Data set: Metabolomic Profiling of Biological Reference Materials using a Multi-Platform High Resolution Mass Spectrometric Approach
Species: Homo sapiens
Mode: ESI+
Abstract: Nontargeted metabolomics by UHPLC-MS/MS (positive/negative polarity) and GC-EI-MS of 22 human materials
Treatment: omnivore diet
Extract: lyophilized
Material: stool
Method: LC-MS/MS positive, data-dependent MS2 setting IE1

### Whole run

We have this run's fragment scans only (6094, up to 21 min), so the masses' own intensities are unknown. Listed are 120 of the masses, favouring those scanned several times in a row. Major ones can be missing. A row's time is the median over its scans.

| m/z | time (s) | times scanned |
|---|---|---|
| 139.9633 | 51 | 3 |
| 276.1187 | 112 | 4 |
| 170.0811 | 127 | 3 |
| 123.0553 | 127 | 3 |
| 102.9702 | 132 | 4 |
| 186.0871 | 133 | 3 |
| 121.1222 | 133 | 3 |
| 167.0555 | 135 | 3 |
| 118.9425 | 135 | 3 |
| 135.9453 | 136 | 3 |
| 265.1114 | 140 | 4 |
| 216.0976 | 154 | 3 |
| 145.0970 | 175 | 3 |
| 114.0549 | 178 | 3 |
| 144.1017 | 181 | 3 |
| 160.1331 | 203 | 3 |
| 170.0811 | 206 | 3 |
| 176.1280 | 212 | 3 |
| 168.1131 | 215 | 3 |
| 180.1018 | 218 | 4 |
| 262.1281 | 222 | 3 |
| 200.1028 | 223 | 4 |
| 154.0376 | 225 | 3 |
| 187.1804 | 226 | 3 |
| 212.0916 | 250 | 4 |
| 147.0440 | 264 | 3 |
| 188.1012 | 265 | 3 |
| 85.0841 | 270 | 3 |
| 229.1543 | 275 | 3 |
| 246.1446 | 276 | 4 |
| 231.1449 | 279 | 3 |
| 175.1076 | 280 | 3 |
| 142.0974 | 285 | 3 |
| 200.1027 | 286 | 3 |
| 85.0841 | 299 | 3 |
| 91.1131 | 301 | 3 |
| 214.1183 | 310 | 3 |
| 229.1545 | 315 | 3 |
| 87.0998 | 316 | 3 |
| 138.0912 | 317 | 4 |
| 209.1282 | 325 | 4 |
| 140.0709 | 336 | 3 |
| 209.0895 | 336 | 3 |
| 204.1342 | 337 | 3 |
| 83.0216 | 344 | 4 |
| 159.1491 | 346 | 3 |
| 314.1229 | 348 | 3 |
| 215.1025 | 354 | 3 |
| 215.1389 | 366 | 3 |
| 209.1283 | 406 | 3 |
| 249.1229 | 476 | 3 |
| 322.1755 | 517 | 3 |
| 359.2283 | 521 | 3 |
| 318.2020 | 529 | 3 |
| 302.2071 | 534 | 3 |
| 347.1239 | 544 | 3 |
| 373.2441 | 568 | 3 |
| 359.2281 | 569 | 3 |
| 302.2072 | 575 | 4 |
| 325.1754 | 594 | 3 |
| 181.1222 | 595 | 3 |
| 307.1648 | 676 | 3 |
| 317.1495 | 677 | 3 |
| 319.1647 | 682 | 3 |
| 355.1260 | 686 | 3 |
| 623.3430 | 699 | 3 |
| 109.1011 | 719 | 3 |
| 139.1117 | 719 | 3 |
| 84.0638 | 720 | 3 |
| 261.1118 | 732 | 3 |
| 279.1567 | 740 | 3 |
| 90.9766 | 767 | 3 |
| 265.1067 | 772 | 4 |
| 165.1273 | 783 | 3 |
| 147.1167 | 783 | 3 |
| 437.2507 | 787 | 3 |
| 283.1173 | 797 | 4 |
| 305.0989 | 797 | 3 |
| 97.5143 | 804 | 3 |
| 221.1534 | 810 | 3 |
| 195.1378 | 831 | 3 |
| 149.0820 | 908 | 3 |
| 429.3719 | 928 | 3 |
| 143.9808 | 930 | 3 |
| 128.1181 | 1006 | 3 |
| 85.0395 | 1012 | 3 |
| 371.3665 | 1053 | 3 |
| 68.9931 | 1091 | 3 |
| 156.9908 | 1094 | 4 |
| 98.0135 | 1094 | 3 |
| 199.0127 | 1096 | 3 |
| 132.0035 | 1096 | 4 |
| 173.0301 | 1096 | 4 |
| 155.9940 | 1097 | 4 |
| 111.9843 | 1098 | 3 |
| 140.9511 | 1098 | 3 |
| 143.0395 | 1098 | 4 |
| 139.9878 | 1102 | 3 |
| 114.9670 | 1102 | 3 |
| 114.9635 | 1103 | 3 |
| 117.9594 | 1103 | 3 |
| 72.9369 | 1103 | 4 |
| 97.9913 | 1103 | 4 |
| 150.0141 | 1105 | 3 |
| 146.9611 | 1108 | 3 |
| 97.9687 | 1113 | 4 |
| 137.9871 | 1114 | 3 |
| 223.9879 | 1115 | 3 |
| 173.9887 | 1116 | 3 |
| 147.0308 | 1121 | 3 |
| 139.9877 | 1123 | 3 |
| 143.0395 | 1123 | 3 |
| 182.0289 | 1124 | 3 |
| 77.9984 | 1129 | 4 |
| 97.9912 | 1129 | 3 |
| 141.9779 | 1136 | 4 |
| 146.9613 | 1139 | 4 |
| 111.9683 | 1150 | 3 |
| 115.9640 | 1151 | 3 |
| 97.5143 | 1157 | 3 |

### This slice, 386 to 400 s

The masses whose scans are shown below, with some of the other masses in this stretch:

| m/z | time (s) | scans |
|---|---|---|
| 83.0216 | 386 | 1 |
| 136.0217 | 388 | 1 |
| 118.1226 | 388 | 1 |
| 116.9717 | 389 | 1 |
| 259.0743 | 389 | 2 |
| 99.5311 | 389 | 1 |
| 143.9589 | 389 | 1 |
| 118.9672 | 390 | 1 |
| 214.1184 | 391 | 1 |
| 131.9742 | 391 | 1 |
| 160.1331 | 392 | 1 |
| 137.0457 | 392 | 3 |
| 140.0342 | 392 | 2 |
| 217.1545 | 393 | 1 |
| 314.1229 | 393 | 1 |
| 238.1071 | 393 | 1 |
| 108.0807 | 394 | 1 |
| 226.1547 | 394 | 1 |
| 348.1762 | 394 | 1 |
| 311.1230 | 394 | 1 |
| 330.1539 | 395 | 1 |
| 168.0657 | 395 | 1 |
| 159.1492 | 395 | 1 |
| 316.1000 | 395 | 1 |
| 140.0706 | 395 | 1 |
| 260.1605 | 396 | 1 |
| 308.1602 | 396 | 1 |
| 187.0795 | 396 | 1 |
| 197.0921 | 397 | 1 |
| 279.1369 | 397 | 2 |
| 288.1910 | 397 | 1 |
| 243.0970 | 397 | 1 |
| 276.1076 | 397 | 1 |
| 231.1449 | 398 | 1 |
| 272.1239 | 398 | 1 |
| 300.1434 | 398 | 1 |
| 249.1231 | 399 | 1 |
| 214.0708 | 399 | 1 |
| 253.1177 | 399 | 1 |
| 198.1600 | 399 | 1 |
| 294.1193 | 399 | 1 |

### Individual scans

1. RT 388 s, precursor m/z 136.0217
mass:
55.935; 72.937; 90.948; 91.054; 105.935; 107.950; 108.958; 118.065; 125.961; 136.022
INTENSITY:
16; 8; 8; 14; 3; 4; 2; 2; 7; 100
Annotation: Likely inorganic or metal-containing ion.

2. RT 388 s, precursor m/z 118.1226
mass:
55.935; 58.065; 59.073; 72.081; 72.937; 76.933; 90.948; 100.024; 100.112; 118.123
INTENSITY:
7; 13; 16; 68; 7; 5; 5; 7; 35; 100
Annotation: The ion is C6H16NO+. Class: Organonitrogen compounds.
Peak formulas, by exact mass: 58.065 C3H8N+ | 72.081 C4H10N+ | 100.112 C6H14N+ | 118.123 C6H16NO+ precursor
Possible structures for C6H15NO [M+H]+ (probability): 28% N,N-Diethylethanolamine, CCN(CC)CCO | 72% other

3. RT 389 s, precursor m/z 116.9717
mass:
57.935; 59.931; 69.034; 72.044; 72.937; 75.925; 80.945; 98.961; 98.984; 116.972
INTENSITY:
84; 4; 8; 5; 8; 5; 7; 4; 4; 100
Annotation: Likely inorganic or metal-containing ion.

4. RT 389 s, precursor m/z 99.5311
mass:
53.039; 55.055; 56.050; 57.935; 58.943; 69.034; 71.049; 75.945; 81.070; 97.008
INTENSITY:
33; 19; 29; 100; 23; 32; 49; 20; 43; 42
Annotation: Formula: undetermined. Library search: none.

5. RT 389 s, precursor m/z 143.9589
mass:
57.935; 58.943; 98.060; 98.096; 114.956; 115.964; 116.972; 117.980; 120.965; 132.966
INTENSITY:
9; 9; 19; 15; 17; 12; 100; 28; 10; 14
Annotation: Likely inorganic or metal-containing ion.

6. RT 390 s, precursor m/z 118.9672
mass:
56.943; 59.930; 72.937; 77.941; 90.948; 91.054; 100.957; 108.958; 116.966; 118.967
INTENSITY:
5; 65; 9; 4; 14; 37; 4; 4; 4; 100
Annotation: Likely inorganic or metal-containing ion.

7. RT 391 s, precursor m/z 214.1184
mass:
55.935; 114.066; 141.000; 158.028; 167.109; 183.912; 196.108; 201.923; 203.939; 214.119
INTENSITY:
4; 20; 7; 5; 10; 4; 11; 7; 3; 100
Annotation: Best ion formula, uncertain: C9H16N3O3+.

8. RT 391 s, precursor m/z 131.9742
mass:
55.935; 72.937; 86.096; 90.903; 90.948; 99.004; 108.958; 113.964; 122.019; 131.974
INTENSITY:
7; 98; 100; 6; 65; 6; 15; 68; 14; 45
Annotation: Likely iron adduct ion: FeC2H6NO2+.

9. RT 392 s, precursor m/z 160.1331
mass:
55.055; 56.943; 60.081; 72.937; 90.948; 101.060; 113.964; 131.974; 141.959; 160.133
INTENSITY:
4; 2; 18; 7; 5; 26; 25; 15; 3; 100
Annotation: The ion is C8H18NO2+.

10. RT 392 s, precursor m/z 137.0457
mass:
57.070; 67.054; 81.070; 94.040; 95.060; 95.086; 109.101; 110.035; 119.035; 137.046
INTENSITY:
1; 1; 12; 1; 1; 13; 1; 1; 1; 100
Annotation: Ion C5H5N4O+, likely [M+H]+ of C5H4N4O; structure open.

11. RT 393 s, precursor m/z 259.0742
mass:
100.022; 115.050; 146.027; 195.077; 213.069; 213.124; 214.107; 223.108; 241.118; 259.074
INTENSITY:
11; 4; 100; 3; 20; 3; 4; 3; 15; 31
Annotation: Best ion formula, uncertain: C10H15N2O4S+.
Peak formulas, by exact mass: 100.022 C4H6NS+ | 115.050 C4H7N2O2+ | 146.027 C5H8NO2S+ | 213.069 C9H13N2O2S+ | 259.074 C10H15N2O4S+ precursor

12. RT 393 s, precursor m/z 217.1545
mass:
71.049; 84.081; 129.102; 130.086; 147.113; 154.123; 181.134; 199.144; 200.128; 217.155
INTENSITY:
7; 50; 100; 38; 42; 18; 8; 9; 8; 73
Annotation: [M+H]+, C10H20N2O3, O=C(O)C(CCCCN)NC(=O)CCC, Lys-C4:0 [level 2] Alternative with the same formula: C4:0 N-Acyl Lysine (CCCC(=O)NCCCCC(N)C(=O)O).
Peak formulas, by exact mass: 71.049 C4H7O+ | 84.081 C5H10N+ | 129.102 C6H13N2O+ | 130.086 C6H12NO2+ | 147.113 C6H15N2O2+ | 154.123 C9H16NO+ | 181.134 C10H17N2O+ | 199.144 C10H19N2O2+ | 200.128 C10H18NO3+ | 217.155 C10H21N2O3+ precursor

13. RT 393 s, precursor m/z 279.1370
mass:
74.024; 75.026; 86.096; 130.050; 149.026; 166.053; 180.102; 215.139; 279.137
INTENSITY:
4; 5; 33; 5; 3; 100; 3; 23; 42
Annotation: Ion C11H23N2O4S+, likely [M+H]+ of C11H22N2O4S; structure open. Class: Carboxylic acids and derivatives.
Peak formulas, by exact mass: 74.024 C2H4NO2+ | 75.026 C3H7S+ | 86.096 C5H12N+ | 130.050 C5H8NO3+ | 166.053 C5H12NO3S+ | 215.139 C10H19N2O3+ | 279.137 C11H23N2O4S+ precursor
Possible structures for C11H22N2O4S [M+H]+ (probability): 39% Ile-Met(O), CCC(C)C(N)C(=O)NC(CC[S+](C)[O-])C(=O)O | 18% CC(C)CC(N)C(=O)NC(CCS(C)=O)C(=O)O | 43% other

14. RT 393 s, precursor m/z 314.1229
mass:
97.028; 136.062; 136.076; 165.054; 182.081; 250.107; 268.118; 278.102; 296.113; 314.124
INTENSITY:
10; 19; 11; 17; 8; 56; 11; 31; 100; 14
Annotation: Ion C14H20NO7+, likely [M+H]+ of C14H19NO7; structure open. Class: Carboxylic acids and derivatives.
Peak formulas, by exact mass: 97.028 C5H5O2+ | 136.076 C8H10NO+ | 165.054 C9H9O3+ | 182.081 C9H12NO3+ | 250.107 C13H16NO4+ | 268.118 C13H18NO5+ | 278.102 C14H16NO5+ | 296.113 C14H18NO6+ | 314.124 C14H20NO7+ precursor
Possible structures for C14H19NO7 [M+H]+ (probability): 13% O=C(O)C(Cc1ccc(O)cc1)NCC1(O)OCC(O)C1O (in silico) | 6% O=C(O)C(Cc1ccc(O)cc1)NCC(=O)C(O)C(O)CO (in silico) | 81% other

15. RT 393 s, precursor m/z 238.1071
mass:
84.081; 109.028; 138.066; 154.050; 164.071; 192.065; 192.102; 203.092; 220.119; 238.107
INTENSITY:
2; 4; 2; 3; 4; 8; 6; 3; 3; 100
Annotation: Ion C12H16NO4+, likely [M+H]+ of C12H15NO4; structure open.
Peak formulas, by exact mass: 84.081 C5H10N+ | 109.028 C6H5O2+ | 154.050 C7H8NO3+ | 164.071 C9H10NO2+ | 192.065 C10H10NO3+ | 192.102 C11H14NO2+ | 238.107 C12H16NO4+ precursor

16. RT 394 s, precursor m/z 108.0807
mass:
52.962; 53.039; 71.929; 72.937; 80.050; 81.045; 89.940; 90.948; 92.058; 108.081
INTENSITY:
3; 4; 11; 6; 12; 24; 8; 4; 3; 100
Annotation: The ion is C7H10N+. This scan alone may not settle the call.

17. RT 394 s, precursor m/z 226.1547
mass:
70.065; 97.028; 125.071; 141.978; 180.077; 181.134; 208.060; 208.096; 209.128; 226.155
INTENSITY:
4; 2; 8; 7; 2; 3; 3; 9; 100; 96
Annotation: The ion is C11H20N3O2+.
Peak formulas, by exact mass: 125.071 C6H9N2O+ | 209.128 C11H17N2O2+ | 226.155 C11H20N3O2+ precursor

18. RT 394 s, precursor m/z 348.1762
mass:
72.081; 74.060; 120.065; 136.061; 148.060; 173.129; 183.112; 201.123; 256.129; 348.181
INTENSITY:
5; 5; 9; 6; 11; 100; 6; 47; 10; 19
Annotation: Ion C14H26N3O7+, likely [M+H]+ of C14H25N3O7; structure open.
Peak formulas, by exact mass: 72.081 C4H10N+ | 74.060 C3H8NO+ | 120.065 C4H10NO3+ | 148.060 C5H10NO4+ | 173.129 C8H17N2O2+ | 201.123 C9H17N2O3+ | 256.129 C11H18N3O4+
Possible structures for C14H25N3O7 [M+H]+ (probability): 53% Thr-Val-Glu, CC(C)C(NC(=O)C(N)C(C)O)C(=O)NC(CCC(=O)O)C(=O)O | 47% other

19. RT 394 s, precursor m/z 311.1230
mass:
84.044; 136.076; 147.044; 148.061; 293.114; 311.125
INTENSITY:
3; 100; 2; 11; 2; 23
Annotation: Tentatively tyrosylglutamic acid, NC(Cc1ccc(O)cc1)C(=O)NC(CCC(=O)O)C(=O)O or a related isomer (C14H18N2O6, [M+H]+). Class: Carboxylic acids and derivatives.
Peak formulas, by exact mass: 136.076 C8H10NO+ | 148.061 C5H10NO4+ | 311.125 C14H19N2O6+ precursor

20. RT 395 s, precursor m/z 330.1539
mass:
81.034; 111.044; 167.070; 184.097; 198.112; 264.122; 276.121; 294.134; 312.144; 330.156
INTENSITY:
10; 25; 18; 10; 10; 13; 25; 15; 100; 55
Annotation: Ion C15H24NO7+, likely [M+H]+ of C15H23NO7; structure open.
Peak formulas, by exact mass: 81.034 C5H5O+ | 111.044 C6H7O2+ | 167.070 C9H11O3+ | 184.097 C9H14NO3+ | 198.112 C10H16NO3+ | 264.122 C14H18NO4+ | 294.134 C15H20NO5+ | 312.144 C15H22NO6+ | 330.156 C15H24NO7+ precursor

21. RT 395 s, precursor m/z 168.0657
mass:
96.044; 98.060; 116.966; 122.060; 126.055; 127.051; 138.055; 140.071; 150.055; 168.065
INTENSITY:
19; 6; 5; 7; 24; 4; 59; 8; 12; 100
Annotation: The ion is C8H10NO3+.
Peak formulas, by exact mass: 96.044 C5H6NO+ | 98.060 C5H8NO+ | 122.060 C7H8NO+ | 126.055 C6H8NO2+ | 138.055 C7H8NO2+ | 140.071 C7H10NO2+ | 150.055 C8H8NO2+ | 168.065 C8H10NO3+ precursor

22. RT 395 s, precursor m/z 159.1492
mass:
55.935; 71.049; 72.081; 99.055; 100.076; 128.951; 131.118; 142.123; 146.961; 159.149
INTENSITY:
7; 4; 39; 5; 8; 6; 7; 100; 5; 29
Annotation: Ion C8H19N2O+, likely [M+H]+ of C8H18N2O; structure open.
Peak formulas, by exact mass: 71.049 C4H7O+ | 72.081 C4H10N+ | 100.076 C5H10NO+ | 131.118 C6H15N2O+ | 142.123 C8H16NO+ | 159.149 C8H19N2O+ precursor

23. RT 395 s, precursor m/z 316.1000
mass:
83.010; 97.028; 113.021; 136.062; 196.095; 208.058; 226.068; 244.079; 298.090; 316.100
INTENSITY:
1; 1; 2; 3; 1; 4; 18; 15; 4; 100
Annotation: [M+Na]+, C11H19NO8, CC(=O)NC1C(O)OC(CO)C(O)C1OC(C)C(=O)O, N-Acetylmuramic Acid [level 2]. Class: Organooxygen compounds.
Peak formulas, by exact mass: 83.010 C2H4NaO2+ | 113.021 C3H6NaO3+ | 208.058 C8H11NNaO4+ | 226.068 C8H13NNaO5+ | 244.079 C8H15NNaO6+ | 298.090 C11H17NNaO7+ | 316.100 C11H19NNaO8+ precursor

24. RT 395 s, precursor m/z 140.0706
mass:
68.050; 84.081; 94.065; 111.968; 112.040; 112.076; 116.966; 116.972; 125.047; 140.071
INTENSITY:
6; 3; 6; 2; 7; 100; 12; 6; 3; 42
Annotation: The ion is C7H10NO2+.
Peak formulas, by exact mass: 68.050 C4H6N+ | 94.065 C6H8N+ | 112.040 C5H6NO2+ | 112.076 C6H10NO+ | 140.071 C7H10NO2+ precursor

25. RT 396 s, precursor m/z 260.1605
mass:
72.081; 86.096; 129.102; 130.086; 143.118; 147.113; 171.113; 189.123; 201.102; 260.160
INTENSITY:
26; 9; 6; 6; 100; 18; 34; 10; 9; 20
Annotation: Ion C11H22N3O4+, likely [M+H]+ of C11H21N3O4; structure open.
Peak formulas, by exact mass: 72.081 C4H10N+ | 86.096 C5H12N+ | 129.102 C6H13N2O+ | 130.086 C6H12NO2+ | 143.118 C7H15N2O+ | 147.113 C6H15N2O2+ | 171.113 C8H15N2O2+ | 189.123 C8H17N2O3+ | 260.160 C11H22N3O4+ precursor
Possible structures for C11H21N3O4 [M+H]+ (probability): 7% Val-Ala-Ala, CC(NC(=O)C(C)NC(=O)C(N)C(C)C)C(=O)O | 6% Gly-Ile-Ala, CCC(C)C(NC(=O)CN)C(=O)NC(C)C(=O)O | 87% other

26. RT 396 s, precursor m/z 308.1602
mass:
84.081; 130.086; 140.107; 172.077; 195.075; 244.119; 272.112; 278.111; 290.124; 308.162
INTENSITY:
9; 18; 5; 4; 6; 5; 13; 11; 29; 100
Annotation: Best ion formula, uncertain: C15H22N3O4+.

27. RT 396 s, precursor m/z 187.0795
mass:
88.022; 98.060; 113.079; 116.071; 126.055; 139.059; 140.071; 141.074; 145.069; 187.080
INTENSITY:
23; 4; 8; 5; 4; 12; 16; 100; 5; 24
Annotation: The ion is C8H12NO4+. What was isolated is the M+1 isotope of that ion.

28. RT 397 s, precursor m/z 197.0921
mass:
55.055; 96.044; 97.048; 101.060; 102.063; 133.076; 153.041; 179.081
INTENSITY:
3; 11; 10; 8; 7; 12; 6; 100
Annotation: The ion is C9H13N2O3+.
Peak formulas, by exact mass: 96.044 C5H6NO+ | 101.060 C5H9O2+ | 133.076 C8H9N2+ | 179.081 C9H11N2O2+

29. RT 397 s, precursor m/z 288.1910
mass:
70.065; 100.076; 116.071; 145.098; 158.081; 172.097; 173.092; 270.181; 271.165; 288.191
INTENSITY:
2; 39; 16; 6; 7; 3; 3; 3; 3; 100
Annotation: Tentatively N1-acetyl,N8-succinylspermidine, CC(=O)NCCCNCCCCNC(=O)CCC(=O)O (C13H25N3O4, [M+H]+).
Peak formulas, by exact mass: 70.065 C4H8N+ | 100.076 C5H10NO+ | 116.071 C5H10NO2+ | 145.098 C6H13N2O2+ | 158.081 C7H12NO3+ | 172.097 C8H14NO3+ | 173.092 C7H13N2O3+ | 270.181 C13H24N3O3+ | 271.165 C13H23N2O4+ | 288.191 C13H26N3O4+ precursor
Possible structures for C13H25N3O4 [M+H]+ (probability): 68% N1-acetyl,N8-succinylspermidine, CC(=O)NCCCNCCCCNC(=O)CCC(=O)O | 6% N1-succinyl,N8-acetylspermidine, CC(=O)NCCCCNCCCNC(=O)CCC(=O)O | 26% other

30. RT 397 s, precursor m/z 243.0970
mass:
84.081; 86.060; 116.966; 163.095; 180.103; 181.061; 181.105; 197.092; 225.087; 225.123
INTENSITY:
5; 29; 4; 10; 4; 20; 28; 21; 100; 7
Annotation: Ion C10H15N2O5+, likely [M+H]+ of C10H14N2O5; structure open. Class: Carboxylic acids and derivatives.
Peak formulas, by exact mass: 84.081 C5H10N+ | 86.060 C4H8NO+ | 181.061 C8H9N2O3+ | 197.092 C9H13N2O3+ | 225.087 C10H13N2O4+
Possible structures for C10H14N2O5 [M+H]+ (probability): 20% O=C(O)CCC1NC(=O)C2CC(O)CN2C1=O (in silico) | 80% other

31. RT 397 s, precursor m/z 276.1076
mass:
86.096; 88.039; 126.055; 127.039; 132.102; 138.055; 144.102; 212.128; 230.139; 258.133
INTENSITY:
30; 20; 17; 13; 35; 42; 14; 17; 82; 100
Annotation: The ion is C11H18NO7+. Another ion of the same compound would help confirm this.

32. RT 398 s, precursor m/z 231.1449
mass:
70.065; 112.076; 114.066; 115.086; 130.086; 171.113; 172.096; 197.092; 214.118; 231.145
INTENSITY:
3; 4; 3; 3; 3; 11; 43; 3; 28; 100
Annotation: Ion C9H19N4O3+, likely [M+H]+ of C9H18N4O3; structure open. Class: Carboxylic acids and derivatives.
Peak formulas, by exact mass: 70.065 C4H8N+ | 112.076 C6H10NO+ | 114.066 C4H8N3O+ | 115.086 C5H11N2O+ | 130.086 C6H12NO2+ | 171.113 C8H15N2O2+ | 172.096 C8H14NO3+ | 214.118 C9H16N3O3+ | 231.145 C9H19N4O3+ precursor
Possible structures for C9H18N4O3 [M+H]+ (probability): 15% COC(=O)C(CCCN=C(N)N)NC(C)=O | 85% other

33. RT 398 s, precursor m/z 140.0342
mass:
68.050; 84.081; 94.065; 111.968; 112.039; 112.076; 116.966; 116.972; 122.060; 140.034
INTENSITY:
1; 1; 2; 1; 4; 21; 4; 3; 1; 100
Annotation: The ion is C6H6NO3+. This scan alone may not settle the call.

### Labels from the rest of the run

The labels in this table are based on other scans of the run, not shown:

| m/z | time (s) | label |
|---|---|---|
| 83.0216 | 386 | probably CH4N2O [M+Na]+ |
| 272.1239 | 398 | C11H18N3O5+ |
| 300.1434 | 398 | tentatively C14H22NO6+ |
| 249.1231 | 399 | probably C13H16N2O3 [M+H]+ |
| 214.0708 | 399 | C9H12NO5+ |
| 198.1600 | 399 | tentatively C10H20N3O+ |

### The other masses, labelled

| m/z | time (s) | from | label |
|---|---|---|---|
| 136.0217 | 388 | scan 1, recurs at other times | probably an inorganic or metal-containing ion (perhaps background, or a peak's tail) |
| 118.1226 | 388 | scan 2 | C6H16NO+ |
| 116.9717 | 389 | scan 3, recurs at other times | probably an inorganic or metal-containing ion (perhaps background, or a peak's tail) |
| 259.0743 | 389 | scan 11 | tentatively C10H15N2O4S+ |
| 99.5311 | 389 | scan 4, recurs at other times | not assigned (perhaps background, or a peak's tail) |
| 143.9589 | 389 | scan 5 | probably an inorganic or metal-containing ion |
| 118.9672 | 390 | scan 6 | probably an inorganic or metal-containing ion |
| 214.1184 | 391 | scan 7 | tentatively C9H16N3O3+ |
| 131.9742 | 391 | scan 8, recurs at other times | probably an iron adduct ion (perhaps background, or a peak's tail) |
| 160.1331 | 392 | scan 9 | probably C8H18NO2+ |
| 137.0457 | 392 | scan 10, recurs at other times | probably C5H4N4O [M+H]+ (perhaps background, or a peak's tail) |
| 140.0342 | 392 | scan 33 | probably C6H6NO3+ |
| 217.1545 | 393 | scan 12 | putatively Lys-C4:0 or an isomer, C10H20N2O3 [M+H]+ |
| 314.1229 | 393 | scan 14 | probably C14H19NO7 [M+H]+ |
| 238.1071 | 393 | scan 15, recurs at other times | probably C12H15NO4 [M+H]+ (perhaps background, or a peak's tail) |
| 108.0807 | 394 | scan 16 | probably C7H10N+ |
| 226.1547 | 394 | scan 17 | C11H20N3O2+ |
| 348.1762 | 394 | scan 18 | probably C14H25N3O7 [M+H]+ |
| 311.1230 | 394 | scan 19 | tentatively tyrosylglutamic acid or an isomer, C14H18N2O6 [M+H]+ |
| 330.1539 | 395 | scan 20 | probably C15H23NO7 [M+H]+ |
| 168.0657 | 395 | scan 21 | C8H10NO3+ |
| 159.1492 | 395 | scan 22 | probably C8H18N2O [M+H]+ |
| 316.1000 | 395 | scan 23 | putatively N-Acetylmuramic Acid, C11H19NO8 [M+Na]+ |
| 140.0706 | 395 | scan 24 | C7H10NO2+ |
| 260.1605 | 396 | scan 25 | probably C11H21N3O4 [M+H]+ |
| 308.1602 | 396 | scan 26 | tentatively C15H22N3O4+ |
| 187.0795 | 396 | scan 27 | perhaps an isotope peak of C8H12NO4+ |
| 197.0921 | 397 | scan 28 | C9H13N2O3+ |
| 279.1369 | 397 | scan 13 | probably C11H22N2O4S [M+H]+ |
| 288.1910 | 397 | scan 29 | tentatively N1-acetyl,N8-succinylspermidine, C13H25N3O4 [M+H]+ |
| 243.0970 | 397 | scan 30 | probably C10H14N2O5 [M+H]+ |
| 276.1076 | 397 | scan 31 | probably C11H18NO7+ |
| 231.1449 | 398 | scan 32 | probably C9H18N4O3 [M+H]+ |
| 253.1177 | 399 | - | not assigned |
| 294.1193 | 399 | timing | probably [M+H]+ of the molecule that gives 316.1000 (putatively N-Acetylmuramic Acid) |

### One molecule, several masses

- At 395 s, 2 masses probably come from one molecule, putatively N-Acetylmuramic Acid (C11H19NO8): 316.1000 [M+Na]+ and 294.1193 [M+H]+.